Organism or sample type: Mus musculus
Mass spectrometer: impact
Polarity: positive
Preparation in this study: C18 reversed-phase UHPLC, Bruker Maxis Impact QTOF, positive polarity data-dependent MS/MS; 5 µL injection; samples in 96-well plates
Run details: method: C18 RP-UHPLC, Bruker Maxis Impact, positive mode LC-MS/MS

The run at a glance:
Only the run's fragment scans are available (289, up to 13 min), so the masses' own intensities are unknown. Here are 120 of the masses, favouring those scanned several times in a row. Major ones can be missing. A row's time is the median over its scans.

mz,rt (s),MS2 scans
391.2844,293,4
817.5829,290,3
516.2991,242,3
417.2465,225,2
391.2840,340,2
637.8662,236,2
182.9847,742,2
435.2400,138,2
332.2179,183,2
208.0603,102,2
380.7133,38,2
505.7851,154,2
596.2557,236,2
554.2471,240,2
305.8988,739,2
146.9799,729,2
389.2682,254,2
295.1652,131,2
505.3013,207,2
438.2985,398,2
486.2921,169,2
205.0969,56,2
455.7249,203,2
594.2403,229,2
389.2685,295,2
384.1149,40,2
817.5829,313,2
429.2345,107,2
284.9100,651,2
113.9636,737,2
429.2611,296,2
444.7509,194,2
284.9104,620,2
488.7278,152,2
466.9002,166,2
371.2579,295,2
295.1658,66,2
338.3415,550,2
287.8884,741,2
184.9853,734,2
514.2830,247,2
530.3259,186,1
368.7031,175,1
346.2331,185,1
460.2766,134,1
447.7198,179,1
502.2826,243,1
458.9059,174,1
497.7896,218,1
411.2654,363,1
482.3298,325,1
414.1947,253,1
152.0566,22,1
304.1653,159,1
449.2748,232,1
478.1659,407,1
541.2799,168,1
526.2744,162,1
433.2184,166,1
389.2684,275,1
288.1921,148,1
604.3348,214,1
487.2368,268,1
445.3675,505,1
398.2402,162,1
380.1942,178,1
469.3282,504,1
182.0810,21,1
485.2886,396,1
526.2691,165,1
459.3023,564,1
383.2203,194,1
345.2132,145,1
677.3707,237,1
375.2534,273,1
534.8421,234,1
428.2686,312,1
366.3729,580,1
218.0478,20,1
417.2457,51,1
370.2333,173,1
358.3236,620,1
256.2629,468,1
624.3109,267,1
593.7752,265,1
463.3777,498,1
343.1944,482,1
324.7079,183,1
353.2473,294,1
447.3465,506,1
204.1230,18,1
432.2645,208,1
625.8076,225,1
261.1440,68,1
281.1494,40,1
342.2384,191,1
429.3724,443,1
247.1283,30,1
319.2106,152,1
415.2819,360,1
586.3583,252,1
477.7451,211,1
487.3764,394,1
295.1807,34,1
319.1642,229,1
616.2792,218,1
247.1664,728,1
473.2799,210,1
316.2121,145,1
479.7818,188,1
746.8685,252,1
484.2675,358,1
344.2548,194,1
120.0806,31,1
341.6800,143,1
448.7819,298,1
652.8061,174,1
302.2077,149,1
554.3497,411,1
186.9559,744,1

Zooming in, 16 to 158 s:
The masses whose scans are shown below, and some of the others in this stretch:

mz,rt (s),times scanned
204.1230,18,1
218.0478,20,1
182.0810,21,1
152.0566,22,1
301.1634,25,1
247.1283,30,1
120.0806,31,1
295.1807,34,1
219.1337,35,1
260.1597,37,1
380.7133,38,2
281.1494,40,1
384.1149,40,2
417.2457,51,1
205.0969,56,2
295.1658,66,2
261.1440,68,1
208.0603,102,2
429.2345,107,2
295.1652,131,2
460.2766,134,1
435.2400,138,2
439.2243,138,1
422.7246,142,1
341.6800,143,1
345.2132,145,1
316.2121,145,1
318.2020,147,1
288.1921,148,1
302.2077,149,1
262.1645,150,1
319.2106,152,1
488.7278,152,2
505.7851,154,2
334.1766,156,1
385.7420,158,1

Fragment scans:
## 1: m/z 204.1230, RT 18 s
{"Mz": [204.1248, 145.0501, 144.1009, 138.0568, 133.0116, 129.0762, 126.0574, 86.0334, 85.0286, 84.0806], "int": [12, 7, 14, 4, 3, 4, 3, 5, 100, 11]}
The ion is C9H18NO4+. This scan alone may not settle the call.
Fragment ions:
- 84.0806 C5H10N+
- 85.0286 C4H5O2+
- 144.1009 C7H14NO2+ (loss of C2H4O2)
- 145.0501 C6H9O4+ (loss of C3H9N)
- 204.1248 precursor

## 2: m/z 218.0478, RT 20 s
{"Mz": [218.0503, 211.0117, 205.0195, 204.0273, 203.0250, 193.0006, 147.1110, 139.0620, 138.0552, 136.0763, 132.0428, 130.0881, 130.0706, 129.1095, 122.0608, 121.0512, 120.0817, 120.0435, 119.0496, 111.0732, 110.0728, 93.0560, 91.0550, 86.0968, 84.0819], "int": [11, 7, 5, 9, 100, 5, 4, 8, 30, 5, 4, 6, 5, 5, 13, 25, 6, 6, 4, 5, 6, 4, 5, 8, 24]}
Ion formula probably C8H12NO4S+. This spectrum alone may not be enough to confirm it.
Fragment ions:
- 86.0968 C5H12N+
- 91.0550 C7H7+
- 119.0496 C8H7O+
- 120.0435 C7H6NO+
- 121.0512 C7H7NO+•
- 122.0608 C7H8NO+ (loss of CH4O3S)
- 136.0763 C8H10NO+ (loss of H2O3S)
- 138.0552 C7H8NO2+ (loss of CH4O2S)
- 203.0250 C7H9NO4S+•
- 218.0503 precursor
Structure candidates for C8H11NO4S [M+H]+, most likely first:
- 4-amino-5-methoxy-2-methylbenzenesulfonic acid, COc1cc(S(=O)(=O)O)c(C)cc1N (0.20)
- 4-methoxy-3-(methylamino)benzenesulfonic acid, CNc1cc(S(=O)(=O)O)ccc1OC (0.06)
- none of these (0.74)

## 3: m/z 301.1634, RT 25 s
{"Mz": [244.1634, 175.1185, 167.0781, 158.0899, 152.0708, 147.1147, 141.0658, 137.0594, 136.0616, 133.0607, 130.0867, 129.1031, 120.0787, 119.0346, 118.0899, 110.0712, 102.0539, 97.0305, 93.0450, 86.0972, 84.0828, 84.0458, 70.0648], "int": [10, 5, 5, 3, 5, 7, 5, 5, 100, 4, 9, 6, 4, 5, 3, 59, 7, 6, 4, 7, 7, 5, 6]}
By mass alone: 141.0658 C6H9N2O2+, 136.0616 C5H6N5+, 130.0867 C6H12NO2+, 110.0712 C5H8N3+, 70.0648 C4H8N+. Commonly read as 136.0616 (protonated adenine), 110.0712 (histidine immonium), though other structures fit.

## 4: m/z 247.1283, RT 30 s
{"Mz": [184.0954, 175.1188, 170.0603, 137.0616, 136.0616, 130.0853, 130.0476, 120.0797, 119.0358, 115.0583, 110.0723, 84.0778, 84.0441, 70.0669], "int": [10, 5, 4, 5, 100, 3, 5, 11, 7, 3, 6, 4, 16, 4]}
The ion is C10H19N2O5+. This scan alone may not settle the call.

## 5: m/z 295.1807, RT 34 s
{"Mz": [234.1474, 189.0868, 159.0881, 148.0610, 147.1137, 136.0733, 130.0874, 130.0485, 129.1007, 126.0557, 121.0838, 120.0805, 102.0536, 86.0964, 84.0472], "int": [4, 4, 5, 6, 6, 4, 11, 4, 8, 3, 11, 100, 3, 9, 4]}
By mass alone: 86.0964 C5H12N+. Candidate ion formulas, none certain: C19H23N2O+, score 0.61. Top candidate: [M+H]+ of C19H22N2O.

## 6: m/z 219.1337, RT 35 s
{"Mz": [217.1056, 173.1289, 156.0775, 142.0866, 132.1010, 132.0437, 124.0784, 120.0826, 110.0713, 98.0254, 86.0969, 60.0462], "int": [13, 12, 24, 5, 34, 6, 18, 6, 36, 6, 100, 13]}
Ion formula probably C9H19N2O4+. Class: Carboxylic acids and derivatives.
Fragment ions:
- 86.0969 C5H12N+
- 132.1010 C6H14NO2+ (loss of C3H5NO2)
- 142.0866 C7H12NO2+ (loss of C2H7NO2)
- 173.1289 C8H17N2O2+ (loss of CH2O2)

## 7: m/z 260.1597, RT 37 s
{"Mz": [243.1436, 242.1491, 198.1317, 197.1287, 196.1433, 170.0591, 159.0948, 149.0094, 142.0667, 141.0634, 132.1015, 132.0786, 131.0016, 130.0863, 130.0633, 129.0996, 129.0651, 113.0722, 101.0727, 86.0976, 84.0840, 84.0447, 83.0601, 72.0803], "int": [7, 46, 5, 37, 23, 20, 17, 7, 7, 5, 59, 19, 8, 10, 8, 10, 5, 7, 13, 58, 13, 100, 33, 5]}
Tentatively Gln-Leu, CC(C)CC(NC(=O)C(N)CCC(N)=O)C(=O)O or a related isomer (C11H21N3O4, [M+H]+). Class: Carboxylic acids and derivatives.
Fragment ions:
- 72.0803 C4H10N+
- 83.0601 C4H7N2+
- 84.0447 C4H6NO+
- 129.0651 C5H9N2O2+
- 130.0863 C6H12NO2+
- 132.1015 C6H14NO2+
- 196.1433 C10H18N3O+ (loss of CH2O2 + H2O)
- 197.1287 C10H17N2O2+ (loss of CH5NO2)
- 242.1491 C11H20N3O3+ (loss of H2O)

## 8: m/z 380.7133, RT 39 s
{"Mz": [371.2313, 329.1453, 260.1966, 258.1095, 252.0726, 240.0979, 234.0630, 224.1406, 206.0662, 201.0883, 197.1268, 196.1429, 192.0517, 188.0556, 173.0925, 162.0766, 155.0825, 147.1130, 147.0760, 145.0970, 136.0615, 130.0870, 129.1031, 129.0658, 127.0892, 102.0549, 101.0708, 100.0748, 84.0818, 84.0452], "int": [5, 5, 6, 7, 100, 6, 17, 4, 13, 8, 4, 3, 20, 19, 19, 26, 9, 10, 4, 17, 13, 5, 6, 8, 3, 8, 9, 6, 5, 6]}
By mass alone: 147.1130 C6H15N2O2+, 145.0970 C6H13N2O2+, 136.0615 C5H6N5+, 129.0658 C5H9N2O2+, 102.0549 C4H8NO2+, 101.0708 C4H9N2O+.

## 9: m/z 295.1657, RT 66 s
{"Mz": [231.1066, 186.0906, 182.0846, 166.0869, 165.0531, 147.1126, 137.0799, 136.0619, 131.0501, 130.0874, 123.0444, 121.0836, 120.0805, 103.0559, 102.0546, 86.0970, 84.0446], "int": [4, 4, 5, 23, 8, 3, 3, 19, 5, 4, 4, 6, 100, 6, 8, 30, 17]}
Ion C15H23N2O4+, likely [M+H]+ of C15H22N2O4; structure open. Class: Carboxylic acids and derivatives.
Fragment ions:
- 84.0446 C4H6NO+
- 86.0970 C5H12N+
- 102.0546 C4H8NO2+
- 136.0619 C7H8N2O+•
- 166.0869 C9H12NO2+
- 186.0906 C12H12NO+
Structure candidates for C15H22N2O4 [M+H]+, most likely first:
- H-Leu-Tyr-OH, CC(C)CC(N)C(=O)NC(Cc1ccc(O)cc1)C(=O)O (0.12)
- Ile-Tyr, CCC(C)C(N)C(=O)NC(Cc1ccc(O)cc1)C(=O)O (0.03)
- none of these (0.85)

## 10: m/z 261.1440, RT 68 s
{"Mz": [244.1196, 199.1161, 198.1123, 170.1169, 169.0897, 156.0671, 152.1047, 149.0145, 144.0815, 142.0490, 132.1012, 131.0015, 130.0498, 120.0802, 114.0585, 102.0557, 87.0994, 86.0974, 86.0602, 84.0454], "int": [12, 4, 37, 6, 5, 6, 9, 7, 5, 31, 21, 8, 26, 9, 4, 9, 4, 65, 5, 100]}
The ion is C11H21N2O5+. This scan alone may not settle the call.

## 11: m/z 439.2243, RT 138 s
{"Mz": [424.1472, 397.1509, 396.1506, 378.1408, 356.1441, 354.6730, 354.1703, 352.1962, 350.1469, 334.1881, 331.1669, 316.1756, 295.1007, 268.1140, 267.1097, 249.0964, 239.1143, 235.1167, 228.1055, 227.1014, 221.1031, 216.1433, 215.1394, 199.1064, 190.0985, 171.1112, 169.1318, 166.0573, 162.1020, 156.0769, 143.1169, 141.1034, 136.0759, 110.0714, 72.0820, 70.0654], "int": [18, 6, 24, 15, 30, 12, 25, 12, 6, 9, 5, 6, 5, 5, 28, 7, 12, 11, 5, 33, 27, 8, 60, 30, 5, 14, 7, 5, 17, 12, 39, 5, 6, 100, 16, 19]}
By mass alone: 162.1020 C9H12N3+, 136.0759 C8H10NO+, 70.0654 C4H8N+. Commonly read as 70.0654 (proline immonium), though other structures fit.

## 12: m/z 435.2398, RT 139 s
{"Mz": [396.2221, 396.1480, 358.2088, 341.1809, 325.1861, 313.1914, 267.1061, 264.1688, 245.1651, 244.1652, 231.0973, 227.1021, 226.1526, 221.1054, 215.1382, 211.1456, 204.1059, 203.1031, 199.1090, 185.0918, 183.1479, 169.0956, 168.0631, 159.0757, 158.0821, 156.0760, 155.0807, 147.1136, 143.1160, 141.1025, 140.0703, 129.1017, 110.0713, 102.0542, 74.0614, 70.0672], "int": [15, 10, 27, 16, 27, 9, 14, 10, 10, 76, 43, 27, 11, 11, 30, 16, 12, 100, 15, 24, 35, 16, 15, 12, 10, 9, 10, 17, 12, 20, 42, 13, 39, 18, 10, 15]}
Probably not a sample metabolite as such: magnesium adduct ion, MgC15H38N3O8Na+.

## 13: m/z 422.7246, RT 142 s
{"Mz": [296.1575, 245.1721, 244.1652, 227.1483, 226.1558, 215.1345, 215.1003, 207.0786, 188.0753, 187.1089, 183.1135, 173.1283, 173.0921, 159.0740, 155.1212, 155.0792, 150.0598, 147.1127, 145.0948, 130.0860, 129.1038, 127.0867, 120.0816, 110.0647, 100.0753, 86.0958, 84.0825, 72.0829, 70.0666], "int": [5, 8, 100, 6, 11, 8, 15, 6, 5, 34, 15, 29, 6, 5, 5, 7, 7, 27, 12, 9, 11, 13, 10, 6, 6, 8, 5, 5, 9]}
By mass alone: 173.1283 C8H17N2O2+, 147.1127 C6H15N2O2+, 130.0860 C6H12NO2+, 127.0867 C6H11N2O+, 86.0958 C5H12N+.

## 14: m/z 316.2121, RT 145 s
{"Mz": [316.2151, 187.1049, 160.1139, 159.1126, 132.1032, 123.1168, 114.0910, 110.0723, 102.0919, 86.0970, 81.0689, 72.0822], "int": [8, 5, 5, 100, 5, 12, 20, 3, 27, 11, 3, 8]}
The ion is C16H30NO5+. This scan alone may not settle the call. Much of the strong signal is not assigned to this ion.

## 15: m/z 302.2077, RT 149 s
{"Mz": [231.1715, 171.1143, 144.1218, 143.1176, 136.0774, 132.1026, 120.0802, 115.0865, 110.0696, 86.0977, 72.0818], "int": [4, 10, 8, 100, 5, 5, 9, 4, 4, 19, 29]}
Ion C14H28N3O4+, likely [M+H]+ of C14H27N3O4; structure open. This scan alone may not settle the call.
Fragment ions:
- 132.1026 C6H14NO2+
- 143.1176 C7H15N2O+
Structure candidates for C14H27N3O4 [M+H]+, most likely first:
- Ala-Leu-Val, CC(C)CC(NC(=O)C(C)N)C(=O)NC(C(=O)O)C(C)C (0.11)
- Ala-Ile-Val, CCC(C)C(NC(=O)C(C)N)C(=O)NC(C(=O)O)C(C)C (0.10)
- Leu-Ala-Val, CC(C)CC(N)C(=O)NC(C)C(=O)NC(C(=O)O)C(C)C (0.03)
- none of these (0.76)

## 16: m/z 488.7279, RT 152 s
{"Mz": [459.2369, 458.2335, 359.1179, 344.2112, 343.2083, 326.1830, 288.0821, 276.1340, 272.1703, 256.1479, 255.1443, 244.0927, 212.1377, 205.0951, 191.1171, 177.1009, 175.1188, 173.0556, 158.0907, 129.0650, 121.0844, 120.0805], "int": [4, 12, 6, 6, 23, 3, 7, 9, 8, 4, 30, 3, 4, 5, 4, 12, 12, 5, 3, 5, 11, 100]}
By mass alone: 129.0650 C5H9N2O2+.

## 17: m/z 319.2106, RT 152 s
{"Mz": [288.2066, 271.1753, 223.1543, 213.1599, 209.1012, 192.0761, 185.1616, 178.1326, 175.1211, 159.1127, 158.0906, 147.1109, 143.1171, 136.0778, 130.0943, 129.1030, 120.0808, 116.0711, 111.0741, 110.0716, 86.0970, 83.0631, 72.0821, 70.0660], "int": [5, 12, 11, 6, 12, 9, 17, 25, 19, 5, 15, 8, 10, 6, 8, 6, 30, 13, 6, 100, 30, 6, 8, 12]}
By mass alone: 159.1127 C7H15N2O2+, 116.0711 C5H10NO2+, 86.0970 C5H12N+. Commonly read as 86.0970 (leucine or isoleucine immonium), though other structures fit.

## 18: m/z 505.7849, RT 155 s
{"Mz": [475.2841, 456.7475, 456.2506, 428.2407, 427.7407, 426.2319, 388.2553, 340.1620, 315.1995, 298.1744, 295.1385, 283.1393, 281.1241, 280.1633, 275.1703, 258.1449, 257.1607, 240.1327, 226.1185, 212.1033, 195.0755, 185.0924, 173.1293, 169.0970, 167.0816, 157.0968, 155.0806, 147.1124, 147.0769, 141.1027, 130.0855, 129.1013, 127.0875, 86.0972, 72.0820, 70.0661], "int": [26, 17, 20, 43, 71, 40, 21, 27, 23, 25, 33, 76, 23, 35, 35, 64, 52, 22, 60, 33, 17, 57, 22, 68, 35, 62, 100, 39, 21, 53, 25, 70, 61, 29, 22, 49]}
By mass alone: 169.0970 C8H13N2O2+, 167.0816 C8H11N2O2+, 157.0968 C7H13N2O2+, 147.1124 C6H15N2O2+, 141.1027 C7H13N2O+.

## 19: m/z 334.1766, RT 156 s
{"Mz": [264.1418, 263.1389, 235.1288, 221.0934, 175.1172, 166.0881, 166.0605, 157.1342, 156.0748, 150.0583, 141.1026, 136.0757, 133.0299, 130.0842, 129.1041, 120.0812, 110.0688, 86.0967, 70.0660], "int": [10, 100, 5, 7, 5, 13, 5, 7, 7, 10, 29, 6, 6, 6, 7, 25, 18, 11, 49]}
Ion C17H24N3O4+, likely [M+H]+ of C17H23N3O4; structure open. This scan alone may not settle the call.
Fragment ions:
- 86.0967 C5H12N+
- 136.0757 C8H10NO+
- 141.1026 C7H13N2O+
- 157.1342 C8H17N2O+
- 166.0605 C7H8N3O2+
- 263.1389 C14H19N2O3+ (loss of C3H5NO)
Structure candidates for C17H23N3O4 [M+H]+, most likely first:
- Ala-Pro-Phe, CC(N)C(=O)N1CCCC1C(=O)NC(Cc1ccccc1)C(=O)O (0.09)
- Ala-Phe-Pro, CC(N)C(=O)NC(Cc1ccccc1)C(=O)N1CCCC1C(=O)O (0.04)
- none of these (0.87)

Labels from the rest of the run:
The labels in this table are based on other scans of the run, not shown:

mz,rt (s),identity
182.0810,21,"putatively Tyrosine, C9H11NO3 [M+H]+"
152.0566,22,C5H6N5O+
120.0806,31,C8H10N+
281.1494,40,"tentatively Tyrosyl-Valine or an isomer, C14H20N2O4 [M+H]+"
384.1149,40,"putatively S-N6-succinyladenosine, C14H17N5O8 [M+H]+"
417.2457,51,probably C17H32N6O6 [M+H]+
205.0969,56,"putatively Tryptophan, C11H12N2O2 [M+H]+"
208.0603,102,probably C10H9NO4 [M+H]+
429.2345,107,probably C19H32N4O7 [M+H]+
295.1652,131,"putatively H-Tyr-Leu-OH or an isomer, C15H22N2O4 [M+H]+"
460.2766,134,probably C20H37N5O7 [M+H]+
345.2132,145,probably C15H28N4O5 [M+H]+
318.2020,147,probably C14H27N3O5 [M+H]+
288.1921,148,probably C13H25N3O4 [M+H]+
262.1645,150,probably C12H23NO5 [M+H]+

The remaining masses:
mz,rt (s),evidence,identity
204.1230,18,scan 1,probably C9H18NO4+
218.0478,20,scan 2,tentatively C8H12NO4S+
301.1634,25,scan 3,unassigned
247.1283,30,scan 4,probably C10H19N2O5+
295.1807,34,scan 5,unassigned
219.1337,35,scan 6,tentatively C9H19N2O4+
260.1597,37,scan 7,"tentatively Gln-Leu or an isomer, C11H21N3O4 [M+H]+"
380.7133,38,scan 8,unassigned
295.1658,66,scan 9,probably C15H22N2O4 [M+H]+
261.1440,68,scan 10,probably C11H21N2O5+
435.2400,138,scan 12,probably a magnesium adduct ion
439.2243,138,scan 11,unassigned
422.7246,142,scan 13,unassigned
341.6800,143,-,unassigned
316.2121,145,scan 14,probably C16H30NO5+ (the spectrum may be mixed)
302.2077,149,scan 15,probably C14H27N3O4 [M+H]+
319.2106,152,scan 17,unassigned
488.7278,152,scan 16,unassigned
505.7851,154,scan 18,unassigned
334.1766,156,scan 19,probably C17H23N3O4 [M+H]+
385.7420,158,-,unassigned